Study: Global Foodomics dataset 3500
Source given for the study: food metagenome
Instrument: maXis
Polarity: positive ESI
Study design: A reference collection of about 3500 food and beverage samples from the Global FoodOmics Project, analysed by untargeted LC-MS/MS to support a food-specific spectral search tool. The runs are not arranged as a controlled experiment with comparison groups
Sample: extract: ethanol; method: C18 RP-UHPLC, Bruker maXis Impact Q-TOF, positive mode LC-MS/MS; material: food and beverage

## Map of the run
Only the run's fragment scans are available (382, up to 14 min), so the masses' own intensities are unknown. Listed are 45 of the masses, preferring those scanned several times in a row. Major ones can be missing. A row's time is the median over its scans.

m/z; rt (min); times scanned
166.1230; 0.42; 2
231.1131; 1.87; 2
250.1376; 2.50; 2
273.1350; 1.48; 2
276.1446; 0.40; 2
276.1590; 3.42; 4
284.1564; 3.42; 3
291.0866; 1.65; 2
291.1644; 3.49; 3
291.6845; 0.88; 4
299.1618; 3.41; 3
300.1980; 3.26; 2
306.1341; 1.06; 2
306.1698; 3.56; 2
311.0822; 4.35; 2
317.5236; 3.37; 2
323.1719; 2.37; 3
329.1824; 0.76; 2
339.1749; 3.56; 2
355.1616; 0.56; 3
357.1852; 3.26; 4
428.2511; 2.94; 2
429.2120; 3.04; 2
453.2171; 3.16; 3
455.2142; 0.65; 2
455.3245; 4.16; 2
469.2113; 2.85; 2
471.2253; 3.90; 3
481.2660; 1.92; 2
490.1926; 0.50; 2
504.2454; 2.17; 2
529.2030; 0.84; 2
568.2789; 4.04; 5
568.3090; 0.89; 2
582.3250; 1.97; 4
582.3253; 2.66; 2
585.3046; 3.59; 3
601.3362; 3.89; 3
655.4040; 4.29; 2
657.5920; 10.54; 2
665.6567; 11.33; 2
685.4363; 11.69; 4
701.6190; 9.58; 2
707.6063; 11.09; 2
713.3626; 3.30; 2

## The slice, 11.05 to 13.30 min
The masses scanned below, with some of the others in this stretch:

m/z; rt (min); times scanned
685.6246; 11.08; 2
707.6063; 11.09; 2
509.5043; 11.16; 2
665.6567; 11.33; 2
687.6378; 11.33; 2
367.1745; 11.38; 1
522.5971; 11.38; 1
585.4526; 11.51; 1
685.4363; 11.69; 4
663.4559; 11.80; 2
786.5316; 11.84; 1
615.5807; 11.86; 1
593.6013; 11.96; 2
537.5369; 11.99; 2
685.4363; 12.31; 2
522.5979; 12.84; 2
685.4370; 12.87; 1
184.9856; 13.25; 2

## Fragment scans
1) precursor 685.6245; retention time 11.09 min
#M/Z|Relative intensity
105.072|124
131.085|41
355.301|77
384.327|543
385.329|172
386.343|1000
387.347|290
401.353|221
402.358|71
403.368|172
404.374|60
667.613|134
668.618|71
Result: Best ion formula, uncertain: C44H81N2O3+. Confidence 0.59.
Chance of each structure for C44H80N2O3 [M+H]+: CCCCCCCCCCCCCCCCCC(=O)NCc1cccc(CNC(=O)CCCCCCCCCCC(O)CCCCCC)c1 (0.26) | none of these (0.74)
Peak assignments: 131.085 = C10H11+ | 355.301 = C25H39O+ | 384.327 = C26H42NO+ | 386.343 = C26H44NO+ | 401.353 = C26H45N2O+ | 403.368 = C26H47N2O+ | 667.613 = C44H79N2O2+ (H2O lost)

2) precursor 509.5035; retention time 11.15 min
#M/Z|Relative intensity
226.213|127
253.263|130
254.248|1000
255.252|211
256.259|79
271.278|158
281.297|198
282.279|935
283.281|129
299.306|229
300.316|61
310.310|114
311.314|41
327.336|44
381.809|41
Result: [M+H]+ of C32H64N2O2; a weak lead is N-[2-(tetradecanoylamino)ethyl]hexadecanamide, CCCCCCCCCCCCCCCC(=O)NCCNC(=O)CCCCCCCCCCCCC or something close to it.

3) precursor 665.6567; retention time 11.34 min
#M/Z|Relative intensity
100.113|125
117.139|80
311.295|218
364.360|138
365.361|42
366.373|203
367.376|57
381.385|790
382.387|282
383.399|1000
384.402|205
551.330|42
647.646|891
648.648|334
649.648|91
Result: C42H85N2O3+; most likely C42H84N2O3 as [M+H]+. No structure assigned. Confidence 0.99. Likely class: Fatty Acyls.
Chance of each structure for C42H84N2O3 [M+H]+: CCCCCCCCCCCCCCCCCC(=O)NCCCCCCNC(=O)CCCCCCCCCCC(O)CCCCCC (in silico) (0.19) | none of these (0.81)
Peak assignments: 100.113 = C6H14N+ | 117.139 = C6H17N2+ | 311.295 = C20H39O2+ | 366.373 = C24H48NO+ | 381.385 = C24H49N2O+ | 383.399 = C24H51N2O+ | 647.646 = C42H83N2O2+ (H2O lost)

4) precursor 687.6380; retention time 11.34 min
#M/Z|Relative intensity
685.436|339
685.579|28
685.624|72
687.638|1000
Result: Appears at about the same time as scan 3, and together they fit one molecule, C42H84N2O3, as [M+H]+ there and [M+Na]+ here. So this ion is probably C42H84N2NaO3+.

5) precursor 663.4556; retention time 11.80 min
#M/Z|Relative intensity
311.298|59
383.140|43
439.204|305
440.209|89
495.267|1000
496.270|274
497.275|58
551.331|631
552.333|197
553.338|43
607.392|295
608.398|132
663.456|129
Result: Level 2: Tris(2,4-di-tert-butylphenyl)phosphate | C42H63O4P | [M+H]+ | CC(C)(C)c1ccc(OP(=O)(Oc2ccc(C(C)(C)C)cc2C(C)(C)C)Oc2ccc(C(C)(C)C)cc2C(C)(C)C)c(C(C)(C)C)c1. Compound class: Organic phosphoric acids and derivatives.
Peak assignments: 439.204 = C26H32O4P+ | 495.267 = C30H40O4P+ | 551.331 = C34H48O4P+ | 607.392 = C38H56O4P+ (C4H8 lost) | 608.398 = C38H57O4P+• | 663.456 = C42H64O4P+ (precursor)

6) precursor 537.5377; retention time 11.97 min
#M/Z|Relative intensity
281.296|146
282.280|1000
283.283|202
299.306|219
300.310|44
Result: [M+H]+ of C34H68N2O2; a weak lead is N-[2-(hexadecanoylamino)ethyl]hexadecanamide, CCCCCCCCCCCCCCCC(=O)NCCNC(=O)CCCCCCCCCCCCCCC or something close to it. Confidence 0.68. Likely class: Fatty Acyls.
Peak assignments: 281.296 = C18H37N2+ | 282.280 = C18H36NO+ | 299.306 = C18H39N2O+

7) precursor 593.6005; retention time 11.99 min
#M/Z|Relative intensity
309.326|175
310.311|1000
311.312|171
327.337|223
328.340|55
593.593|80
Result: [M+H]+ of C38H76N2O2; probably CCCCCCCCCCCCCCCCCC(=O)NCCNC(=O)CCCCCCCCCCCCCCCCC or a near isomer. Confidence 0.75. Likely class: Fatty Acyls.
Peak assignments: 309.326 = C20H41N2+ | 310.311 = C20H40NO+ | 327.337 = C20H43N2O+ | 593.593 = C38H77N2O2+ (precursor)

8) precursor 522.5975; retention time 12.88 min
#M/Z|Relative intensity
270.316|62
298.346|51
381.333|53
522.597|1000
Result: The ion is C36H76N+.

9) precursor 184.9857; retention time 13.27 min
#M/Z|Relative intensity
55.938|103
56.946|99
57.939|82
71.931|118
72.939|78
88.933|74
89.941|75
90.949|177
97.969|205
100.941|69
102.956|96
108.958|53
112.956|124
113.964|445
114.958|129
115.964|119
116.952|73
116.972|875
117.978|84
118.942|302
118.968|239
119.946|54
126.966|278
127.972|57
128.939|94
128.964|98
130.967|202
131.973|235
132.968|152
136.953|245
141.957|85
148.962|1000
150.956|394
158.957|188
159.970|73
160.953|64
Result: Reads as inorganic or metal-containing ion. Confidence 0.80.

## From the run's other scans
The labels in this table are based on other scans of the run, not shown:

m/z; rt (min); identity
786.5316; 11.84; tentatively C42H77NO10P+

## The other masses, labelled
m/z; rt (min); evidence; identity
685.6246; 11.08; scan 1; tentatively C44H81N2O3+
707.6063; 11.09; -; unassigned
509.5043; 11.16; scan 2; tentatively N-[2-(tetradecanoylamino)ethyl]hexadecanamide or an isomer, C32H64N2O2 [M+H]+, usually a lab contaminant
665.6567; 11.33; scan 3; probably C42H84N2O3 [M+H]+
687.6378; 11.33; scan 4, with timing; probably [M+Na]+ of the molecule that gives 665.6567 (C42H84N2O3)
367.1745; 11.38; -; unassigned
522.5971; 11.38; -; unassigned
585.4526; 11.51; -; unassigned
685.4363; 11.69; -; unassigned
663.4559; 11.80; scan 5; putatively Tris(2,4-di-tert-butylphenyl)phosphate, C42H63O4P [M+H]+, usually a lab contaminant
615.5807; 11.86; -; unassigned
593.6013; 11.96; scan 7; likely CCCCCCCCCCCCCCCCCC(=O)NCCNC(=O)CCCCCCCCCCCCCCCCC or an isomer, C38H76N2O2 [M+H]+, usually a lab contaminant
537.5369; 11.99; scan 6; tentatively N-[2-(hexadecanoylamino)ethyl]hexadecanamide or an isomer, C34H68N2O2 [M+H]+, usually a lab contaminant
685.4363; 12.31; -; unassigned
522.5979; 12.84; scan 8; probably C36H76N+
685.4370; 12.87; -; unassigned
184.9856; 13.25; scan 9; probably an inorganic or metal-containing ion

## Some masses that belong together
- At 11.33 min, 2 masses probably come from one molecule, C42H84N2O3: 665.6567 [M+H]+ and 687.6378 [M+Na]+.